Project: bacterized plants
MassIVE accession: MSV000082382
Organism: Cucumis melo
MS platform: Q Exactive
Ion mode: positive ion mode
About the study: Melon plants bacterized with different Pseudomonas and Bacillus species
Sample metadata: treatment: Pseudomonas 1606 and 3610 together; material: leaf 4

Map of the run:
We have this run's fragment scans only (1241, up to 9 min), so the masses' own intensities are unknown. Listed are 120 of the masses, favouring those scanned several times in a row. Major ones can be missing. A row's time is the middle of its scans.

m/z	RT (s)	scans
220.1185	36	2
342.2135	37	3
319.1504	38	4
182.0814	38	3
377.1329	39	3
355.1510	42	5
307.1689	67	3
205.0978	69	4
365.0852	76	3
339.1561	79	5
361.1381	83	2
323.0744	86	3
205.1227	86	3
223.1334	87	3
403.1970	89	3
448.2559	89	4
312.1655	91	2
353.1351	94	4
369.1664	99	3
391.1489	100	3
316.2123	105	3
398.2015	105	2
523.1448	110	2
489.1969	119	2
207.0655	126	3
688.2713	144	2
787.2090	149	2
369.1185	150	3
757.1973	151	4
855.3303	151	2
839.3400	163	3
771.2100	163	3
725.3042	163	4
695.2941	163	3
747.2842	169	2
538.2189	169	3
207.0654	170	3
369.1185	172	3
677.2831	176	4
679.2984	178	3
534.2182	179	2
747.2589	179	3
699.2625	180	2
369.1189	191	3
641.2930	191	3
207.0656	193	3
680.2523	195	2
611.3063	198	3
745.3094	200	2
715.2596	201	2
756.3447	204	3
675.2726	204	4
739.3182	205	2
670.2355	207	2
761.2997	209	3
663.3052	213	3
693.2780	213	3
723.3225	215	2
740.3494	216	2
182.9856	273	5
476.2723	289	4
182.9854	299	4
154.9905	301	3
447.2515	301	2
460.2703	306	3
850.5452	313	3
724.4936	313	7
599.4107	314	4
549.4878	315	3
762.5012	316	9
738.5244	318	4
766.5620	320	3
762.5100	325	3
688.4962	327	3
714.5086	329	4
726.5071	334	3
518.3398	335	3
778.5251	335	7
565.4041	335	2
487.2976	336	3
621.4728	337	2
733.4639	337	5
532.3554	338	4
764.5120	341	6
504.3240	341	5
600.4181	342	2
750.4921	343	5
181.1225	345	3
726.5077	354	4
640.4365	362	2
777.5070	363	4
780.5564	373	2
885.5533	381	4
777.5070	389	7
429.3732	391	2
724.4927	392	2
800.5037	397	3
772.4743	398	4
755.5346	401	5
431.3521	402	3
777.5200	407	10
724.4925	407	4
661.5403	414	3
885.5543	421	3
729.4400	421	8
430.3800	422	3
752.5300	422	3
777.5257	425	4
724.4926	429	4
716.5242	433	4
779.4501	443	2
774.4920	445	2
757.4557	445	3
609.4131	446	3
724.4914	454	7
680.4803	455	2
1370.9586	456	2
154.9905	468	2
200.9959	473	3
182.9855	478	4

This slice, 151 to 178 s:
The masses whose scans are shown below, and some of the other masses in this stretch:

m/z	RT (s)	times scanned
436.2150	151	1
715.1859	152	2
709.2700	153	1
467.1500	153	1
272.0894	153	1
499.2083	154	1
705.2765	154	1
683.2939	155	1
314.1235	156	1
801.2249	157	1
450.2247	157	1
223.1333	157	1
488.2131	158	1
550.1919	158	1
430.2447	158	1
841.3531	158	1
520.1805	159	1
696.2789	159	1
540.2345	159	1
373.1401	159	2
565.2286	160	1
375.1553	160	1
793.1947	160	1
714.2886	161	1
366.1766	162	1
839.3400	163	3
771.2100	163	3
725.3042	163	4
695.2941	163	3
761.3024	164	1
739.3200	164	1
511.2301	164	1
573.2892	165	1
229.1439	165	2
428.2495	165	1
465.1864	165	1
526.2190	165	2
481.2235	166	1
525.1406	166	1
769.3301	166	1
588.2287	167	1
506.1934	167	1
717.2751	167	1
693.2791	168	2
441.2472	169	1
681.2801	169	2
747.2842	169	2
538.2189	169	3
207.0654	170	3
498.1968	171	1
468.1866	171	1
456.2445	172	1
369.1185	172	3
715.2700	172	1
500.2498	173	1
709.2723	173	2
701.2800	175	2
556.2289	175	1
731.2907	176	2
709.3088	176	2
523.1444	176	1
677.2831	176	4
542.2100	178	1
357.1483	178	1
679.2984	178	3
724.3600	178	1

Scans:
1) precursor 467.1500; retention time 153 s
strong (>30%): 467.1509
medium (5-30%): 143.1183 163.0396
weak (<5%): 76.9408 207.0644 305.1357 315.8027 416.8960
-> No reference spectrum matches. Ranked ion formulas (unconfirmed): C22H23N6O4S+, score 0.17. Fragments with one fitting formula: 143.1183 C7H15N2O+.

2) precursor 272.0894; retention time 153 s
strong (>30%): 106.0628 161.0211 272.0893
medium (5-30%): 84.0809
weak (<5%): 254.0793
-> Ion C13H15NNaO4+, likely [M+Na]+ of C13H15NO4; structure open. Confidence 0.78.
Possible structures for C13H15NO4 [M+Na]+ (probability):
1-(3-hydroxybenzoyl)piperidine-2-carboxylic acid, O=C(O)C1CCCCN1C(=O)c1cccc(O)c1 17%
not listed 83%
Peaks:
272.0893 = C13H15NNaO4+ (precursor)
254.0793 = C13H13NNaO3+ (H2O lost)
161.0211 = C7H6NaO3+
106.0628 = C5H9NNa+
84.0809 = C5H10N+

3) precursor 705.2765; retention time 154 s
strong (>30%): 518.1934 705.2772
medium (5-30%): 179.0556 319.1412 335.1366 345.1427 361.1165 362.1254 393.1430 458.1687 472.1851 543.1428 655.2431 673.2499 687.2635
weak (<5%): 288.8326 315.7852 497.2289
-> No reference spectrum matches. Ranked ion formulas (unconfirmed): C36H41N4O11+, score 0.12. Mass differences fit CH4O to 673.2499.

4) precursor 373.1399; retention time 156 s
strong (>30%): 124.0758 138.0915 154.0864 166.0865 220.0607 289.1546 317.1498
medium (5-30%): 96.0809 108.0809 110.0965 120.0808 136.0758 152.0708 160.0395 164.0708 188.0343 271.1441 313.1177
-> Likely metal adduct ion. Confidence 0.62.

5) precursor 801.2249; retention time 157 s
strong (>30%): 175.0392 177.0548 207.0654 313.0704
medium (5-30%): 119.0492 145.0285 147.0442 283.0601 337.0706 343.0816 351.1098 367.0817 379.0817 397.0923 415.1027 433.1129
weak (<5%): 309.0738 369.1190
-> [M+H]+ of C38H40O19; a weak lead is 6'''-O-Sinapoylsaponarin, COc1cc(C=CC(=O)OCC2OC(Oc3cc4oc(-c5ccc(O)cc5)cc(=O)c4c(O)c3C3OC(CO)C(O)C(O)C3O)C(O)C(O)C2O)cc(OC)c1O or something close to it. Confidence 0.52.
Possible structures for C38H40O19 [M+H]+ (probability):
6'''-O-Sinapoylsaponarin, COc1cc(C=CC(=O)OCC2OC(Oc3cc4oc(-c5ccc(O)cc5)cc(=O)c4c(O)c3C3OC(CO)C(O)C(O)C3O)C(O)C(O)C2O)cc(OC)c1O 15%
2''-O-(6-sinapoylglucosyl)isovitexin, COc1cc(C=CC(=O)OCC2OC(OC3C(c4c(O)cc5oc(-c6ccc(O)cc6)cc(=O)c5c4O)OC(CO)C(O)C3O)C(O)C(O)C2O)cc(OC)c1O 9%
not listed 76%
Peaks:
433.1129 = C21H21O10+
415.1027 = C21H19O9+
397.0923 = C21H17O8+
379.0817 = C21H15O7+
367.0817 = C20H15O7+
343.0816 = C18H15O7+
337.0706 = C19H13O6+
313.0704 = C17H13O6+
283.0601 = C16H11O5+
207.0654 = C11H11O4+
177.0548 = C10H9O3+
175.0392 = C10H7O3+
147.0442 = C9H7O2+
145.0285 = C9H5O2+
119.0492 = C8H7O+

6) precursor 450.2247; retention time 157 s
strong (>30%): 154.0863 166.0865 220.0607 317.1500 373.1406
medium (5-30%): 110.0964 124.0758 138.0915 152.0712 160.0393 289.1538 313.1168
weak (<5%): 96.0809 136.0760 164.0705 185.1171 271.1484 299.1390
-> Ion formula probably C22H32N3O7+. Confidence 0.68.
Peaks:
373.1406 = C19H21N2O6+
317.1500 = C17H21N2O4+
299.1390 = C17H19N2O3+
289.1538 = C16H21N2O3+
220.0607 = C11H10NO4+
166.0865 = C9H12NO2+
164.0705 = C9H10NO2+
160.0393 = C9H6NO2+
154.0863 = C8H12NO2+
152.0712 = C8H10NO2+
138.0915 = C8H12NO+
136.0760 = C8H10NO+
124.0758 = C7H10NO+
110.0964 = C7H12N+

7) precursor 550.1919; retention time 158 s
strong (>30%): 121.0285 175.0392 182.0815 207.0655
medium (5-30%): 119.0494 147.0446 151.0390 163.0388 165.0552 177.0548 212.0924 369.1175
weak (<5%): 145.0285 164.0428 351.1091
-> Ion C26H32NO12+, likely [M+H]+ of C26H31NO12; structure open. Confidence 0.81.
Peaks:
369.1175 = C17H21O9+
351.1091 = C17H19O8+
212.0924 = C10H14NO4+
207.0655 = C11H11O4+
182.0815 = C9H12NO3+
177.0548 = C10H9O3+
175.0392 = C10H7O3+
165.0552 = C9H9O3+
163.0388 = C9H7O3+
151.0390 = C8H7O3+
147.0446 = C9H7O2+
145.0285 = C9H5O2+
121.0285 = C7H5O2+
119.0494 = C8H7O+

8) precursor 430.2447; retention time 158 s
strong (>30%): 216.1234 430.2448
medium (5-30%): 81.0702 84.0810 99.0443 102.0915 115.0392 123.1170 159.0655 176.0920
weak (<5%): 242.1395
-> Likely COC(=O)CCC(=O)OCCN1C(C)(C)CC(OC(=O)CCC(=O)OC)CC1(C)C (C21H35NO8, [M+H]+). Confidence 0.78.
Possible structures for C21H35NO8 [M+H]+ (probability):
COC(=O)CCC(=O)OCCN1C(C)(C)CC(OC(=O)CCC(=O)OC)CC1(C)C 78%
not listed 22%
Peaks:
430.2448 = C21H36NO8+ (precursor)
216.1234 = C10H18NO4+
176.0920 = C7H14NO4+
159.0655 = C7H11O4+ (piece *CCOC(=O)CCC(=O)OC)
123.1170 = C9H15+
115.0392 = C5H7O3+ (piece *C(=O)CCC(=O)OC)
102.0915 = C5H12NO+
99.0443 = C5H7O2+
84.0810 = C5H10N+ tetrahydropyridinium (piperidine type)
81.0702 = C6H9+

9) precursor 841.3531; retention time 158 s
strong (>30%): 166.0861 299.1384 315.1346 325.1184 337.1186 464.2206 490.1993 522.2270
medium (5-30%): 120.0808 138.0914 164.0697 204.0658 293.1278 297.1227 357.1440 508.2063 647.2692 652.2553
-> [M+H]+ of C41H52N4O15; a weak lead is COC(=O)C1C(=O)c2c([nH]c(Cc3[nH]c(C=O)c(C)c3CCOC3OC(CO)C(O)C(O)C3O)c2C)C1c1[nH]c(CC2NC(=O)C(C(O)CO)=C2C)c(C)c1CCC(=O)O or something close to it. Confidence 0.51. Class: Tetrapyrroles and derivatives.
Peaks:
652.2553 = C38H38NO9+
522.2270 = C33H32NO5+
357.1440 = C19H21N2O5+
337.1186 = C19H17N2O4+
325.1184 = C18H17N2O4+
315.1346 = C17H19N2O4+
299.1384 = C17H19N2O3+
297.1227 = C17H17N2O3+
293.1278 = C18H17N2O2+
204.0658 = C11H10NO3+
166.0861 = C9H12NO2+
138.0914 = C8H12NO+
120.0808 = C8H10N+

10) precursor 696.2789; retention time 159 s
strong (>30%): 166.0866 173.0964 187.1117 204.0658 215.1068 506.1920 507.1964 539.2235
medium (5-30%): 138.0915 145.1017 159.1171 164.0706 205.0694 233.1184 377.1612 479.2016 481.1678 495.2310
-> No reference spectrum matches. Formula: undetermined. Fragments with one fitting formula: 159.1171 C12H15+, 145.1017 C11H13+, 138.0915 C8H12NO+.

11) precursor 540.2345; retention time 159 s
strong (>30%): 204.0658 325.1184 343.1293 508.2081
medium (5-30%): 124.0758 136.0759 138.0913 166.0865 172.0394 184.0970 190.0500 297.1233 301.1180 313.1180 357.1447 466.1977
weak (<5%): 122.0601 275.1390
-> Ion formula probably C28H34N3O8+. Confidence 0.66.
Peaks:
508.2081 = C27H30N3O7+ (CH4O lost)
466.1977 = C25H28N3O6+ (C3H6O2 lost)
357.1447 = C19H21N2O5+
343.1293 = C18H19N2O5+
325.1184 = C18H17N2O4+
313.1180 = C17H17N2O4+
301.1180 = C16H17N2O4+
297.1233 = C17H17N2O3+
204.0658 = C11H10NO3+
190.0500 = C10H8NO3+
184.0970 = C9H14NO3+
172.0394 = C10H6NO2+
166.0865 = C9H12NO2+
138.0913 = C8H12NO+
136.0759 = C8H10NO+
124.0758 = C7H10NO+
122.0601 = C7H8NO+

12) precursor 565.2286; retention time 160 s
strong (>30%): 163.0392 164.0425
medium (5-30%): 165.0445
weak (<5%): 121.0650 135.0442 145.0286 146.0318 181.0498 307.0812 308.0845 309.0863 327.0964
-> Ion C28H37O12+, likely [M+H]+ of C28H36O12; structure open. Confidence 0.93.
Peaks:
181.0498 = C9H9O4+
163.0392 = C9H7O3+
145.0286 = C9H5O2+
135.0442 = C8H7O2+

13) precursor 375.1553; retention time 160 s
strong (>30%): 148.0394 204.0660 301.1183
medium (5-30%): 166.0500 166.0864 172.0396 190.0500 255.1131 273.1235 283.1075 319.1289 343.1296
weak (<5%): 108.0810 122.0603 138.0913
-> Ion C19H23N2O6+, likely [M+H]+ of C19H22N2O6; structure open. Confidence 0.86.
Peaks:
343.1296 = C18H19N2O5+ (CH4O lost)
319.1289 = C16H19N2O5+ (C3H4O lost)
301.1183 = C16H17N2O4+ (C3H6O2 lost)
283.1075 = C16H15N2O3+ (C3H8O3 lost)
273.1235 = C15H17N2O3+
255.1131 = C15H15N2O2+
204.0660 = C11H10NO3+
190.0500 = C10H8NO3+
172.0396 = C10H6NO2+
166.0864 = C9H12NO2+
166.0500 = C8H8NO3+
148.0394 = C8H6NO2+
138.0913 = C8H12NO+

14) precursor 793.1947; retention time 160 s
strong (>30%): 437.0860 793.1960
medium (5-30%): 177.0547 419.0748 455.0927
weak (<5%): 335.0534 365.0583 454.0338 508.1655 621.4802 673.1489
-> Ion C37H38NaO18+, likely [M+Na]+ of C37H38O18; structure open. Confidence 0.97.
Possible structures for C37H38O18 [M+Na]+ (probability):
2''-O-(6-feruloylglucosyl)isovitexin, COc1cc(C=CC(=O)OCC2OC(OC3C(c4c(O)cc5oc(-c6ccc(O)cc6)cc(=O)c5c4O)OC(CO)C(O)C3O)C(O)C(O)C2O)ccc1O 27%
6'''-Feruloylsaponarin, COc1cc(C=CC(=O)OCC2OC(Oc3cc4oc(-c5ccc(O)cc5)cc(=O)c4c(O)c3C3OC(CO)C(O)C(O)C3O)C(O)C(O)C2O)ccc1O 12%
not listed 61%
Peaks:
793.1960 = C37H38NaO18+ (precursor)
419.0748 = C21H16NaO8+
335.0534 = C17H12NaO6+
177.0547 = C10H9O3+

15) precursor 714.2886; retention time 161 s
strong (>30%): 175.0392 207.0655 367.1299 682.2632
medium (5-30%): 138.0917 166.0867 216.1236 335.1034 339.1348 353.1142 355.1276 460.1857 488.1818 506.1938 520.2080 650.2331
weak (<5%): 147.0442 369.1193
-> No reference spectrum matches. Ranked ion formulas (unconfirmed): C35H44N3O13+, score 0.09. Mass differences fit CH4O to 682.2632. Fragments with one fitting formula: 166.0867 C9H12NO2+, 138.0917 C8H12NO+.

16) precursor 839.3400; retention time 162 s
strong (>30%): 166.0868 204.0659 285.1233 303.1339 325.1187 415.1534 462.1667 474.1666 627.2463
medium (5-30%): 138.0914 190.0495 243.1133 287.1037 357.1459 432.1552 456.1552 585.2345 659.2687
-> Ion C41H51N4O15+, likely [M+H]+ of C41H50N4O15; structure open. Confidence 0.96. Class: Tetrapyrroles and derivatives.
Peaks:
474.1666 = C26H24N3O6+
462.1667 = C25H24N3O6+
456.1552 = C26H22N3O5+
432.1552 = C24H22N3O5+
415.1534 = C26H23O5+
357.1459 = C19H21N2O5+
325.1187 = C18H17N2O4+
303.1339 = C16H19N2O4+
287.1037 = C15H15N2O4+
285.1233 = C16H17N2O3+
243.1133 = C14H15N2O2+
204.0659 = C11H10NO3+
190.0495 = C10H8NO3+
166.0868 = C9H12NO2+
138.0914 = C8H12NO+

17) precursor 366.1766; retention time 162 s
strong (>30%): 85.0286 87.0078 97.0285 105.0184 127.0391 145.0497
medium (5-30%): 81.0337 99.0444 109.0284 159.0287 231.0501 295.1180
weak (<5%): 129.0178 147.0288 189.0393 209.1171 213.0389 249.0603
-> Ion C15H28NO9+, likely [M+NH4]+ of C15H24O9; structure open. Confidence 0.99.
Possible structures for C15H24O9 [M+NH4]+ (probability):
CCC=CCCOC1OC(COC(=O)CC(=O)O)C(O)C(O)C1O 43%
not listed 57%
Peaks:
295.1180 = C15H19O6+
209.1171 = C12H17O3+
189.0393 = C7H9O6+
159.0287 = C6H7O5+
145.0497 = C6H9O4+
127.0391 = C6H7O3+
109.0284 = C6H5O2+
105.0184 = C3H5O4+
99.0444 = C5H7O2+
97.0285 = C5H5O2+
87.0078 = C3H3O3+
85.0286 = C4H5O2+
81.0337 = C5H5O+

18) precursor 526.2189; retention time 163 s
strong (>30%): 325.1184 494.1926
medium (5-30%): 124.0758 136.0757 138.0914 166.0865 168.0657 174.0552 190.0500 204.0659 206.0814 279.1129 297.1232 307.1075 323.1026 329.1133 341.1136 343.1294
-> Ion C27H32N3O8+, likely [M+H]+ of C27H31N3O8; structure open. Confidence 0.80.
Peaks:
494.1926 = C26H28N3O7+ (CH4O lost)
343.1294 = C18H19N2O5+
341.1136 = C18H17N2O5+
329.1133 = C17H17N2O5+
325.1184 = C18H17N2O4+
323.1026 = C18H15N2O4+
307.1075 = C18H15N2O3+
297.1232 = C17H17N2O3+
279.1129 = C17H15N2O2+
206.0814 = C11H12NO3+
204.0659 = C11H10NO3+
190.0500 = C10H8NO3+
174.0552 = C10H8NO2+
168.0657 = C8H10NO3+
166.0865 = C9H12NO2+
138.0914 = C8H12NO+
136.0757 = C8H10NO+
124.0758 = C7H10NO+

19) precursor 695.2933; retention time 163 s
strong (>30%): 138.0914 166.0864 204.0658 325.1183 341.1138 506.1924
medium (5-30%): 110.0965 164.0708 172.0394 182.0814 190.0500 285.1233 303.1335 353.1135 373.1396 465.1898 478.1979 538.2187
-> Ion C35H43N4O11+, likely [M+H]+ of C35H42N4O11; structure open. Confidence 0.86.
Peaks:
538.2187 = C28H32N3O8+
506.1924 = C27H28N3O7+
478.1979 = C26H28N3O6+
373.1396 = C19H21N2O6+
353.1135 = C19H17N2O5+
341.1138 = C18H17N2O5+
325.1183 = C18H17N2O4+
303.1335 = C16H19N2O4+
285.1233 = C16H17N2O3+
204.0658 = C11H10NO3+
190.0500 = C10H8NO3+
182.0814 = C9H12NO3+
172.0394 = C10H6NO2+
166.0864 = C9H12NO2+
164.0708 = C9H10NO2+
138.0914 = C8H12NO+
110.0965 = C7H12N+

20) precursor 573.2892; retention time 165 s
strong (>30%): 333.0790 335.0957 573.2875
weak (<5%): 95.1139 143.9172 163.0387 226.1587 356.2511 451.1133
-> Ion formula probably C26H46NaO12+. Confidence 0.81.
Peaks:
573.2875 = C26H46NaO12+ (precursor)
335.0957 = C11H20NaO10+
333.0790 = C11H18NaO10+
163.0387 = C9H7O3+

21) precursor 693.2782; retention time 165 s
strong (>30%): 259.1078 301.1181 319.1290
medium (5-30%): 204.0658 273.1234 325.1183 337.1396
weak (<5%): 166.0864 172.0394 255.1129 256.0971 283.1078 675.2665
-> Ion C35H41N4O11+, likely [M+H]+ of C35H40N4O11; structure open. Confidence 0.73.
Possible structures for C35H40N4O11 [M+H]+ (probability):
COC(=O)C1C(=O)c2c([nH]c(Cc3[nH]c(C=O)c(C)c3CCO)c2C)C1c1[nH]c(C=C2NC(=O)C(C(O)CO)=C2CO)c(C)c1CCC(=O)O (in silico) 11%
not listed 89%
Peaks:
337.1396 = C16H21N2O6+
325.1183 = C18H17N2O4+
319.1290 = C16H19N2O5+
301.1181 = C16H17N2O4+
273.1234 = C15H17N2O3+
259.1078 = C14H15N2O3+
255.1129 = C15H15N2O2+
204.0658 = C11H10NO3+
172.0394 = C10H6NO2+

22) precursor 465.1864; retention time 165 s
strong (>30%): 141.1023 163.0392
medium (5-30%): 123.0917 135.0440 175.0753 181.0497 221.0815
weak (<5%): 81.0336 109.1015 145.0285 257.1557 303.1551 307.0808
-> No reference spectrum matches. Ranked ion formulas (unconfirmed): C22H29N2O9+, score 0.15. Fragments with one fitting formula: 141.1023 C7H13N2O+, 123.0917 C7H11N2+.

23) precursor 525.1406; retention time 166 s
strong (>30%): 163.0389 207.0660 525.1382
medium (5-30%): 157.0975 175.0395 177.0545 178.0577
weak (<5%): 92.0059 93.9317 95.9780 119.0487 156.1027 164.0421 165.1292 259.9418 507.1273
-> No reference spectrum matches. Formula: undetermined. Fragments with one fitting formula: 157.0975 C7H13N2O2+, 156.1027 C8H14NO2+.

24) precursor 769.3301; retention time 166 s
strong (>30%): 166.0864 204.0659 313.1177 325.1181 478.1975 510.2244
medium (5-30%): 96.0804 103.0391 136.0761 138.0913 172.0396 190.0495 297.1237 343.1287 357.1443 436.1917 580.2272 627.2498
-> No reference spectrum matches. Formula: undetermined. Fragments with one fitting formula: 138.0913 C8H12NO+, 136.0761 C8H10NO+, 103.0391 C4H7O3+, 96.0804 C6H10N+.

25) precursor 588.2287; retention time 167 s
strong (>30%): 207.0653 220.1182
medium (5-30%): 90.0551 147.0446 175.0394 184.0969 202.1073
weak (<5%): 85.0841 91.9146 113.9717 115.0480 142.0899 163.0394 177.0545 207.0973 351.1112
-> Ion C26H38NO14+, likely [M+H]+ of C26H37NO14; structure open. Confidence 0.97.
Peaks:
220.1182 = C9H18NO5+
207.0653 = C11H11O4+
202.1073 = C9H16NO4+
184.0969 = C9H14NO3+
177.0545 = C10H9O3+
175.0394 = C10H7O3+
147.0446 = C9H7O2+
90.0551 = C3H8NO2+

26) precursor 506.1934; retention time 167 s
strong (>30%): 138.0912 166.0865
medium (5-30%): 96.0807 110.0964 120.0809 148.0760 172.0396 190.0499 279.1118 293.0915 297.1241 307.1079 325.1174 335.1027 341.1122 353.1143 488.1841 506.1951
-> Ion C27H28N3O7+, likely [M+H]+ of C27H27N3O7; structure open. Confidence 0.78.
Peaks:
506.1951 = C27H28N3O7+ (precursor)
488.1841 = C27H26N3O6+ (H2O lost)
353.1143 = C19H17N2O5+
341.1122 = C18H17N2O5+
335.1027 = C19H15N2O4+
325.1174 = C18H17N2O4+
307.1079 = C18H15N2O3+
297.1241 = C17H17N2O3+
293.0915 = C17H13N2O3+
190.0499 = C10H8NO3+
172.0396 = C10H6NO2+
166.0865 = C9H12NO2+
148.0760 = C9H10NO+
138.0912 = C8H12NO+
120.0809 = C8H10N+
110.0964 = C7H12N+
96.0807 = C6H10N+

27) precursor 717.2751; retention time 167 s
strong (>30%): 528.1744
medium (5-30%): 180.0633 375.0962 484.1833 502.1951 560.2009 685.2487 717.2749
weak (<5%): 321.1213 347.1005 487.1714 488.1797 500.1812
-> Comes out with scan 19, and together they fit one molecule, C35H42N4O11, as [M+H]+ there and [M+Na]+ here. That would make the ion C35H42N4NaO11+.
Peaks:
717.2749 = C35H42N4NaO11+ (precursor)
685.2487 = C34H38N4NaO10+ (CH4O lost)
560.2009 = C28H31N3NaO8+
528.1744 = C27H27N3NaO7+
502.1951 = C26H29N3NaO6+
375.0962 = C19H16N2NaO5+
347.1005 = C18H16N2NaO4+
180.0633 = C7H11NNaO3+

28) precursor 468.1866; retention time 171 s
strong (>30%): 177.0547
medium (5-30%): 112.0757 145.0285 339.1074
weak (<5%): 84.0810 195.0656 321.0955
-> The ion is C22H30NO10+. Confidence 0.99.
Peaks:
339.1074 = C16H19O8+
177.0547 = C10H9O3+
145.0285 = C9H5O2+
112.0757 = C6H10NO+

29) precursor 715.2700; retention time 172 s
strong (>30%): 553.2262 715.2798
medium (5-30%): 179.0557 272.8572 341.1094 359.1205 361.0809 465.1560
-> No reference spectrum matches. Ranked ion formulas (unconfirmed): C28H48N2O17P+, score 0.11.

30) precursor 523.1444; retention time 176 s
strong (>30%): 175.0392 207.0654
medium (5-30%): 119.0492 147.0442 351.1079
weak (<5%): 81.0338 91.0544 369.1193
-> Ion C24H27O13+, likely [M+H]+ of C24H26O13; structure open. Confidence 0.97.
Peaks:
351.1079 = C17H19O8+
207.0654 = C11H11O4+
175.0392 = C10H7O3+
147.0442 = C9H7O2+
119.0492 = C8H7O+

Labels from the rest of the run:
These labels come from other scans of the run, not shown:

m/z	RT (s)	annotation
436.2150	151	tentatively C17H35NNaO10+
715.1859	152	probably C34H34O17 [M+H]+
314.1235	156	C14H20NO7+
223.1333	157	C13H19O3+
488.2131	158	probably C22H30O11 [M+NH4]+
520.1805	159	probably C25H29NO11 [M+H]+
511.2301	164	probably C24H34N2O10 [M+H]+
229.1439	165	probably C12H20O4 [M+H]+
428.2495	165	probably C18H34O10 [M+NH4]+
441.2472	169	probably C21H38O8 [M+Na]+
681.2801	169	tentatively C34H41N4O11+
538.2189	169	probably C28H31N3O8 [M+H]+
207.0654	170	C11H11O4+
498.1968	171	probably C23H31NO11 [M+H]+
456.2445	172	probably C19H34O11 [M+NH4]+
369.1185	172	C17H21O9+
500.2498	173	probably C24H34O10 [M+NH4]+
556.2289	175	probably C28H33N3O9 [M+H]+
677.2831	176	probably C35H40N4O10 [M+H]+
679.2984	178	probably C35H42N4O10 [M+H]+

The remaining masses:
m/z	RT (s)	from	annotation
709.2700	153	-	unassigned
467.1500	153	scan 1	unassigned
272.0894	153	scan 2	probably C13H15NO4 [M+Na]+
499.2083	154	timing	probably [2M+H]+ of the molecule that gives 272.0894 (C13H15NO4)
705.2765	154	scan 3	unassigned
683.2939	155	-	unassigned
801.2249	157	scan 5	tentatively 6'''-O-Sinapoylsaponarin or an isomer, C38H40O19 [M+H]+
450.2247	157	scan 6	tentatively C22H32N3O7+
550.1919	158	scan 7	probably C26H31NO12 [M+H]+
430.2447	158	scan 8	likely COC(=O)CCC(=O)OCCN1C(C)(C)CC(OC(=O)CCC(=O)OC)CC1(C)C, C21H35NO8 [M+H]+, usually a lab contaminant
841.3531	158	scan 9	tentatively COC(=O)C1C(=O)c2c([nH]c(Cc3[nH]c(C=O)c(C)c3CCOC3OC(CO)C(O)C(O)C3O)c2C)C1c1[nH]c(CC2NC(=O)C(C(O)CO)=C2C)c(C)c1CCC(=O)O or an isomer, C41H52N4O15 [M+H]+
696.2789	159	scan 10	unassigned
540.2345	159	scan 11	tentatively C28H34N3O8+
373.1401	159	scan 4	probably a metal adduct ion
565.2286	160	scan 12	probably C28H36O12 [M+H]+
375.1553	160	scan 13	probably C19H22N2O6 [M+H]+
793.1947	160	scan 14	probably C37H38O18 [M+Na]+
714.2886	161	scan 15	unassigned
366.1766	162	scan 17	probably C15H24O9 [M+NH4]+
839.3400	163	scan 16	probably C41H50N4O15 [M+H]+
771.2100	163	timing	probably [M+H]+ of the molecule that gives 793.1947 (C37H38O18)
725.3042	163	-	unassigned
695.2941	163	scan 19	probably C35H42N4O11 [M+H]+
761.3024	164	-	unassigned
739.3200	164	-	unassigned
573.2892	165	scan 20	tentatively C26H46NaO12+
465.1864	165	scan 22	unassigned
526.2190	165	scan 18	probably C27H31N3O8 [M+H]+
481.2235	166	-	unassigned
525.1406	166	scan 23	unassigned
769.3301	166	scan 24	unassigned
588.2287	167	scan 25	probably C26H37NO14 [M+H]+
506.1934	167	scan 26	probably C27H27N3O7 [M+H]+
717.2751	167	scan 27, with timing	probably [M+Na]+ of the molecule that gives 695.2941 (C35H42N4O11)
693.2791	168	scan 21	probably C35H40N4O11 [M+H]+
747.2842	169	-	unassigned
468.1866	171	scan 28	C22H30NO10+
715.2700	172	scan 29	unassigned
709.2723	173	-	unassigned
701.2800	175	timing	probably [M+Na]+ of the molecule that gives 679.2984 (C35H42N4O10)
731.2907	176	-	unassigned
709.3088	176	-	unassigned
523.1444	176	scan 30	probably C24H26O13 [M+H]+
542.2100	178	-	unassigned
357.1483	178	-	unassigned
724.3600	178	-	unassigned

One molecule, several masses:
- At 153 s, 2 masses probably come from one molecule, C13H15NO4: 272.0894 [M+Na]+ and 499.2083 [2M+H]+.
- At 160 s, 2 masses probably come from one molecule, C37H38O18: 793.1947 [M+Na]+ and 771.2100 [M+H]+.
- At 163 s, 2 masses probably come from one molecule, C35H42N4O11: 695.2941 [M+H]+ and 717.2751 [M+Na]+.
- At 178 s, 2 masses probably come from one molecule, C35H42N4O10: 679.2984 [M+H]+ and 701.2800 [M+Na]+.